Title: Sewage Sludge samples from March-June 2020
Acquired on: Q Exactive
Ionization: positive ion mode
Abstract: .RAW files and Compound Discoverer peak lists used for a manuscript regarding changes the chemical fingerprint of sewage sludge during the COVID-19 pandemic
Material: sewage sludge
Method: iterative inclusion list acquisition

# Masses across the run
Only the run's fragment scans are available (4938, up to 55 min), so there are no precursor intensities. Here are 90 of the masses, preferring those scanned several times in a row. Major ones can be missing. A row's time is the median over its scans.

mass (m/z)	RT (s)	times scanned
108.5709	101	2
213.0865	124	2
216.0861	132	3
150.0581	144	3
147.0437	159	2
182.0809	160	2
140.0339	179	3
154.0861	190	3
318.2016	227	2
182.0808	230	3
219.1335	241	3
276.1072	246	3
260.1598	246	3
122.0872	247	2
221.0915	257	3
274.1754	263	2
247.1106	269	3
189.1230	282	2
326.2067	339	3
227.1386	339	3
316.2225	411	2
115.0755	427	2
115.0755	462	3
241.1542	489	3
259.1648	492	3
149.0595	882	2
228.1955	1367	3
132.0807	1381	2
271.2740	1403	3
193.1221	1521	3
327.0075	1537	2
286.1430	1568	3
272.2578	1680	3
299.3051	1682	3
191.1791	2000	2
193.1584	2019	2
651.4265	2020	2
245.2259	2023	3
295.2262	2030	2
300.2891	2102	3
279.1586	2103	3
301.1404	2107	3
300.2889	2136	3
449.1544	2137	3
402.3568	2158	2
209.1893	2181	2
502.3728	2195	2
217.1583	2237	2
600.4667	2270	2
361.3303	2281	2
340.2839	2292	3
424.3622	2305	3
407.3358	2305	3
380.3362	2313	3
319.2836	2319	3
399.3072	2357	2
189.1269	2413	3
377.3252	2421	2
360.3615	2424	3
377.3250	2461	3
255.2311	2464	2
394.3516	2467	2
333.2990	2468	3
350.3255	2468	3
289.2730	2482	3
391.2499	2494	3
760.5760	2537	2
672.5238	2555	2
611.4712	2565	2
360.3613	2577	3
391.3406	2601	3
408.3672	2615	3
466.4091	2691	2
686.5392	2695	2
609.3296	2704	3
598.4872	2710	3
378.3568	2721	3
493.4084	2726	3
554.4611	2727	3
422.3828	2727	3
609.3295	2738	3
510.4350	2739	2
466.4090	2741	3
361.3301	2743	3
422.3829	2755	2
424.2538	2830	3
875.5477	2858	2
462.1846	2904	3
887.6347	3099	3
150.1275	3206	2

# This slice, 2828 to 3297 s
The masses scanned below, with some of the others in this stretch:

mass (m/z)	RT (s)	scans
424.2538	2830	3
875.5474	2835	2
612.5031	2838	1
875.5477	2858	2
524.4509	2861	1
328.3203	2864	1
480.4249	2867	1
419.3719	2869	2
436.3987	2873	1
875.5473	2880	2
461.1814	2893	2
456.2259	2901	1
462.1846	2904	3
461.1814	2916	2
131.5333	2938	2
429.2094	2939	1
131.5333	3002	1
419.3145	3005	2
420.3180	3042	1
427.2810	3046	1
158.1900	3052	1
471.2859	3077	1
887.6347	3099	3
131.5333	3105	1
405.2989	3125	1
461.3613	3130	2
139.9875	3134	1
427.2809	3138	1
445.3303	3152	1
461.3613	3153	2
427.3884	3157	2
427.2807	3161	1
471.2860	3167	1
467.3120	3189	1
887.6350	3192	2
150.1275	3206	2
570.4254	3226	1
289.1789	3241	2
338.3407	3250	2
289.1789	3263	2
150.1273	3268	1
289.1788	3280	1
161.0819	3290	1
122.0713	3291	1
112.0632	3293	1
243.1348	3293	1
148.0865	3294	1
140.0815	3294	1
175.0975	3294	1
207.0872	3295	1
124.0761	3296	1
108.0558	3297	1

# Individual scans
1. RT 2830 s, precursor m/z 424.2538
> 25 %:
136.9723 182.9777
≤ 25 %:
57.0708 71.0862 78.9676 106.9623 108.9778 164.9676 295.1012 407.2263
C20H42NO4S2+; most likely C20H38O4S2 as [M+NH4]+. No structure assigned.
Possible structures for C20H38O4S2 [M+NH4]+ (probability):
- CCCCC(CC)COC(=O)CSSCC(=O)OCC(CC)CCCC (21%)
- CC(C)CCCCCOC(=O)CSSCC(=O)OCCCCCC(C)C (7%)
- octyl 2-[(2-octoxy-2-oxoethyl)disulfanyl]acetate, CCCCCCCCOC(=O)CSSCC(=O)OCCCCCCCC (4%)
- CCCCCC(CC)OC(=O)CSSCC(=O)OC(CC)CCCCC (4%)
- not listed (64%)
Peak assignments:
- 57.0708: C4H9+
- 71.0862: C5H11+
- 78.9676: CH3S2+
- 106.9623: C2H3OS2+
- 108.9778: C2H5OS2+
- 136.9723: C3H5O2S2+
- 164.9676: C4H5O3S2+
- 182.9777: C4H7O4S2+

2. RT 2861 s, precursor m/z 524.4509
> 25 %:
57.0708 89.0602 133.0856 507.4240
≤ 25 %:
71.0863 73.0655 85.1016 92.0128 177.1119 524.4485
C28H62NO7+; most likely C28H58O7 as [M+NH4]+. No structure assigned. Class: Organooxygen compounds.
Peak assignments:
- 57.0708: C4H9+
- 71.0863: C5H11+
- 73.0655: C4H9O+
- 85.1016: C6H13+
- 524.4485: C28H62NO7+ precursor

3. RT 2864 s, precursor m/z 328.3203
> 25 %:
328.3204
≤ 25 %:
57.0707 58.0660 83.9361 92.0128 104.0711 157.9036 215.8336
The ion is C20H42NO2+.
Peak assignments:
- 57.0707: C4H9+
- 58.0660: C3H8N+
- 104.0711: C4H10NO2+
- 328.3204: C20H42NO2+ precursor

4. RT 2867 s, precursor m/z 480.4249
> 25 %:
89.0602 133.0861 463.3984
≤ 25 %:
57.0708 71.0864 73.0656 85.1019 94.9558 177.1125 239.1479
C26H58NO6+; most likely C26H54O6 as [M+NH4]+. No structure assigned. Class: Organooxygen compounds.
Possible structures for C26H54O6 [M+NH4]+ (probability):
- 2-[2-[2-[2-(2-hexadecoxyethoxy)ethoxy]ethoxy]ethoxy]ethanol, CCCCCCCCCCCCCCCCOCCOCCOCCOCCOCCO (48%)
- not listed (52%)
Peak assignments:
- 57.0708: C4H9+
- 71.0864: C5H11+
- 73.0656: C4H9O+
- 85.1019: C6H13+

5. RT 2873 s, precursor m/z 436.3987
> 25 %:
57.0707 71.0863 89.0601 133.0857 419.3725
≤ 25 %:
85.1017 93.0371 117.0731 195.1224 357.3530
C24H54NO5+; most likely C24H50O5 as [M+NH4]+. No structure assigned. Class: Organooxygen compounds.
Possible structures for C24H50O5 [M+NH4]+ (probability):
- 2-[2-[2-(2-hexadecoxyethoxy)ethoxy]ethoxy]ethanol, CCCCCCCCCCCCCCCCOCCOCCOCCOCCO (49%)
- not listed (51%)
Peak assignments:
- 57.0707: C4H9+
- 71.0863: C5H11+
- 85.1017: C6H13+
- 195.1224: C8H19O5+

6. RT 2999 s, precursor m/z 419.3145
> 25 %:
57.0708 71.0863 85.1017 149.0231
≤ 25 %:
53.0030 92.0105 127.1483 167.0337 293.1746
Diisononyl phthalate, C26H42O4, [M+H]+, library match (level 2). SMILES CC(C)CCCCCCOC(=O)c1ccccc1C(=O)OCCCCCCC(C)C Could also be Maxacalcitol (C=C1C(=CC=C2CCCC3(C)C2CCC3C(C)OCCC(C)(C)O)CC(O)CC1O).
Peak assignments:
- 57.0708: C4H9+
- 71.0863: C5H11+
- 85.1017: C6H13+
- 149.0231: C8H5O3+
- 293.1746: C17H25O4+

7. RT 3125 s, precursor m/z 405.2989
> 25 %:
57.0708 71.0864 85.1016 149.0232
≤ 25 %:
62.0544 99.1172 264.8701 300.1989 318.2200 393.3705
C25H41O4+; most likely C25H40O4 as [M+H]+. No structure assigned. Class: Benzene and substituted derivatives.
Possible structures for C25H40O4 [M+H]+ (probability):
- 1-O-heptyl 2-O-(8-methylnonyl) benzene-1,2-dicarboxylate, CCCCCCCOC(=O)c1ccccc1C(=O)OCCCCCCCC(C)C (20%)
- CC(C)CCCCCCCOC(=O)c1ccccc1C(=O)OCCCCC(C)C (in silico) (10%)
- CC(C)CCCCCCOC(=O)c1ccccc1C(=O)OCCCCCC(C)C (5%)
- CCCCCCCCCCOC(=O)c1ccccc1C(=O)OC(C(C)C)C(C)C (4%)
- not listed (61%)
Peak assignments:
- 57.0708: C4H9+
- 71.0864: C5H11+
- 85.1016: C6H13+
- 99.1172: C7H15+
- 149.0232: C8H5O3+

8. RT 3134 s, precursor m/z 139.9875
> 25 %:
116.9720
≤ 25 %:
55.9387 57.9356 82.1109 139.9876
Likely inorganic or metal-containing ion.

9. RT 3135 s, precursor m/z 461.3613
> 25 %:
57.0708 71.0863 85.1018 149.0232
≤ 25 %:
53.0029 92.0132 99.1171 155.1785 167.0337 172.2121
Tentatively CC(C)CCCCCCCCOC(=O)c1ccccc1C(=O)OCCCCCCCC(C)C or a related isomer (C29H48O4, [M+H]+).
Possible structures for C29H48O4 [M+H]+ (probability):
- CC(C)CCCCCCCCOC(=O)c1ccccc1C(=O)OCCCCCCCC(C)C (16%)
- 1-O-decyl 2-O-undecyl benzene-1,2-dicarboxylate, CCCCCCCCCCCOC(=O)c1ccccc1C(=O)OCCCCCCCCCC (8%)
- CC(C)CCCCCCCCCCOC(=O)c1ccccc1C(=O)OCCCCCC(C)C (5%)
- 1-O-decyl 2-O-(9-methyldecyl) benzene-1,2-dicarboxylate, CCCCCCCCCCOC(=O)c1ccccc1C(=O)OCCCCCCCCC(C)C (4%)
- 2-O-(8-methylnonyl) 1-O-undecyl benzene-1,2-dicarboxylate, CCCCCCCCCCCOC(=O)c1ccccc1C(=O)OCCCCCCCC(C)C (3%)
- not listed (64%)
Peak assignments:
- 57.0708: C4H9+
- 71.0863: C5H11+
- 85.1018: C6H13+
- 99.1171: C7H15+
- 149.0232: C8H5O3+
- 167.0337: C8H7O4+

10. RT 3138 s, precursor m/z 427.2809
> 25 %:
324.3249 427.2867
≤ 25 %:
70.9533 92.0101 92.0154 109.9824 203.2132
The ion is C25H40NaO4+. This ion alone may not settle the call. Some main peaks are unassigned, so the spectrum may be mixed.

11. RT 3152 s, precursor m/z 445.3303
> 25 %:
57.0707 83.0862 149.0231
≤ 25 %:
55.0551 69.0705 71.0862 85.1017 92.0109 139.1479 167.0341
C28H45O4+; most likely C28H44O4 as [M+H]+. No structure assigned.
Peak assignments:
- 55.0551: C4H7+
- 57.0707: C4H9+
- 69.0705: C5H9+
- 71.0862: C5H11+
- 83.0862: C6H11+
- 85.1017: C6H13+
- 139.1479: C10H19+
- 149.0231: C8H5O3+
- 167.0341: C8H7O4+

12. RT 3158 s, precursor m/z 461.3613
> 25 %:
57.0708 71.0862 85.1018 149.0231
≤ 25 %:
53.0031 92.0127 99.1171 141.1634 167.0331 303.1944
Tentatively CC(C)CCCCCCCCOC(=O)c1ccccc1C(=O)OCCCCCCCC(C)C or a related isomer (C29H48O4, [M+H]+). Class: Benzene and substituted derivatives.
Possible structures for C29H48O4 [M+H]+ (probability):
- CC(C)CCCCCCCCOC(=O)c1ccccc1C(=O)OCCCCCCCC(C)C (16%)
- 1-O-decyl 2-O-undecyl benzene-1,2-dicarboxylate, CCCCCCCCCCCOC(=O)c1ccccc1C(=O)OCCCCCCCCCC (8%)
- CC(C)CCCCCCCCCCOC(=O)c1ccccc1C(=O)OCCCCCC(C)C (5%)
- 1-O-decyl 2-O-(9-methyldecyl) benzene-1,2-dicarboxylate, CCCCCCCCCCOC(=O)c1ccccc1C(=O)OCCCCCCCCC(C)C (4%)
- 2-O-(8-methylnonyl) 1-O-undecyl benzene-1,2-dicarboxylate, CCCCCCCCCCCOC(=O)c1ccccc1C(=O)OCCCCCCCC(C)C (3%)
- not listed (64%)
Peak assignments:
- 57.0708: C4H9+
- 71.0862: C5H11+
- 85.1018: C6H13+
- 99.1171: C7H15+
- 141.1634: C10H21+
- 149.0231: C8H5O3+

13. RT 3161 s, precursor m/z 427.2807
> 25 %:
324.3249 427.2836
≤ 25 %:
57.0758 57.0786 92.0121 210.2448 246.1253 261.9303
The ion is C25H40NaO4+. This ion alone may not settle the call. Some main peaks are unassigned, so the spectrum may be mixed.

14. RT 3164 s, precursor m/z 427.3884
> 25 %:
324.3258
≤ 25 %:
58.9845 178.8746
C25H51N2O3+; most likely C25H50N2O3 as [M+H]+. No structure assigned.
Possible structures for C25H50N2O3 [M+H]+ (probability):
- carboxymethyl-dimethyl-[3-(octadecanoylamino)propyl]azanium, CCCCCCCCCCCCCCCCCC(=O)NCCC[N+](C)(C)CC(=O)[O-] (33%)
- CC(C)CCCCCCCCCCCCCCC(=O)NCCC[N+](C)(C)CC(=O)[O-] (7%)
- not listed (60%)
Peak assignments:
- 324.3258: C21H42NO+

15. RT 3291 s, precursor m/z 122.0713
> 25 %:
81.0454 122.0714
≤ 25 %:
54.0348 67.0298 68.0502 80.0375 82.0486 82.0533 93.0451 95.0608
The ion is C6H8N3+.
Peak assignments:
- 54.0348: C3H4N+ loss of C3H4N2
- 67.0298: C3H3N2+ loss of C3H5N
- 68.0502: C4H6N+ loss of C2H2N2
- 80.0375: C4H4N2+•
- 81.0454: C4H5N2+ loss of C2H3N
- 93.0451: C5H5N2+ loss of CH3N
- 95.0608: C5H7N2+ loss of HCN
- 122.0714: C6H8N3+ precursor

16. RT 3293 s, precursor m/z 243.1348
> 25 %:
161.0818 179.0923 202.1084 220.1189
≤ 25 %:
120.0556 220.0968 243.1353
The ion is C12H15N6+. This ion alone may not settle the call.
Peak assignments:
- 161.0818: C8H9N4+ loss of C4H6N2
- 202.1084: C10H12N5+ loss of C2H3N
- 243.1353: C12H15N6+ precursor

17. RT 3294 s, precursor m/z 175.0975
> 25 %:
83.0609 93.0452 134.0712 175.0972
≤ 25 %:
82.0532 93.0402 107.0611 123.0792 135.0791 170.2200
The ion is C9H11N4+.
Peak assignments:
- 83.0609: C4H7N2+ loss of C5H4N2
- 93.0452: C5H5N2+ loss of C4H6N2
- 107.0611: C6H7N2+ loss of C3H4N2
- 123.0792: C6H9N3+•
- 134.0712: C7H8N3+ loss of C2H3N
- 135.0791: C7H9N3+•
- 175.0972: C9H11N4+ precursor

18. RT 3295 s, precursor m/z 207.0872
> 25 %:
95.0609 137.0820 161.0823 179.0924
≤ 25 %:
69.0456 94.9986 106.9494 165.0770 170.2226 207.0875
The ion is C9H11N4O2+.
Peak assignments:
- 69.0456: C3H5N2+
- 95.0609: C5H7N2+
- 137.0820: C6H9N4+ loss of C3H2O2
- 161.0823: C8H9N4+ loss of CH2O2
- 165.0770: C7H9N4O+ loss of C2H2O
- 179.0924: C8H11N4O+ loss of CO
- 207.0875: C9H11N4O2+ precursor

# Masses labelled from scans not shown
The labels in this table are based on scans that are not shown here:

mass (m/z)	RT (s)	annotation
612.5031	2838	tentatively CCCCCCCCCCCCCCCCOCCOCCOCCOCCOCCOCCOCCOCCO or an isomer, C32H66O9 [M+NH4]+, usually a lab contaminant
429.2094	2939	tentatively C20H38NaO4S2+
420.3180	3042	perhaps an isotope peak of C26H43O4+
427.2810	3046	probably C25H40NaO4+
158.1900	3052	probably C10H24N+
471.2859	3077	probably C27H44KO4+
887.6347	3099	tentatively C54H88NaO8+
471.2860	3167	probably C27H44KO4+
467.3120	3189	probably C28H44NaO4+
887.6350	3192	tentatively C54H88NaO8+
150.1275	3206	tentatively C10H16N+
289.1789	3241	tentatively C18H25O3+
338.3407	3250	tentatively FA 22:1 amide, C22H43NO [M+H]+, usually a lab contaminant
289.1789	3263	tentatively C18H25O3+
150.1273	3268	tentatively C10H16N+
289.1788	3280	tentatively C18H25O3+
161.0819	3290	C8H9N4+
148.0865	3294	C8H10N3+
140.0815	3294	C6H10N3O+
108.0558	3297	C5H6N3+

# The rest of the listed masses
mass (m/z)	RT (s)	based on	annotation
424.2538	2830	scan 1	probably C20H38O4S2 [M+NH4]+
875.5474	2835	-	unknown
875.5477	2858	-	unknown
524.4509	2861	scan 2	probably C28H58O7 [M+NH4]+, in a PEG-type series, so probably a contaminant
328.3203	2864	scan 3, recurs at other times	C20H42NO2+ (perhaps background, or a peak's tail)
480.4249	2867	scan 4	probably C26H54O6 [M+NH4]+, in a PEG-type series, so probably a contaminant
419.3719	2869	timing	probably [M+H]+ of the molecule that gives 436.3987 (C24H50O5), in a PEG-type series, so probably a contaminant
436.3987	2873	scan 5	probably C24H50O5 [M+NH4]+, in a PEG-type series, so probably a contaminant
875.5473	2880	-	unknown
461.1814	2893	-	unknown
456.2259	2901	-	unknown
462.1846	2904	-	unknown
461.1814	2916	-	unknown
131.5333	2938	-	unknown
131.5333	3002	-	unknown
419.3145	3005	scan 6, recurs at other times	putatively Diisononyl phthalate or an isomer, C26H42O4 [M+H]+, usually a lab contaminant (perhaps background, or a peak's tail)
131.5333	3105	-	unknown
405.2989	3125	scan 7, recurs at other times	probably C25H40O4 [M+H]+ (perhaps background, or a peak's tail)
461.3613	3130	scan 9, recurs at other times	tentatively CC(C)CCCCCCCCOC(=O)c1ccccc1C(=O)OCCCCCCCC(C)C or an isomer, C29H48O4 [M+H]+, usually a lab contaminant (perhaps background, or a peak's tail)
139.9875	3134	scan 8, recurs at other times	probably an inorganic or metal-containing ion (perhaps background, or a peak's tail)
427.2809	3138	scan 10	probably C25H40NaO4+ (the spectrum may be mixed)
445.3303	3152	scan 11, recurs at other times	probably C28H44O4 [M+H]+ (perhaps background, or a peak's tail)
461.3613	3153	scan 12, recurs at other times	tentatively CC(C)CCCCCCCCOC(=O)c1ccccc1C(=O)OCCCCCCCC(C)C or an isomer, C29H48O4 [M+H]+, usually a lab contaminant (perhaps background, or a peak's tail)
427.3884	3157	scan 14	probably C25H50N2O3 [M+H]+
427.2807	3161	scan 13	probably C25H40NaO4+ (the spectrum may be mixed)
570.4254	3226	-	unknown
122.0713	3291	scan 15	C6H8N3+
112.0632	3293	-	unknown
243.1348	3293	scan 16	probably C12H15N6+
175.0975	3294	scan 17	C9H11N4+
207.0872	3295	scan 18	C9H11N4O2+
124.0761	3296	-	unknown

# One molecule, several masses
- At 2873 s, 2 masses probably come from one molecule, C24H50O5, in a PEG-type series, so probably a contaminant: 436.3987 [M+NH4]+ and 419.3719 [M+H]+.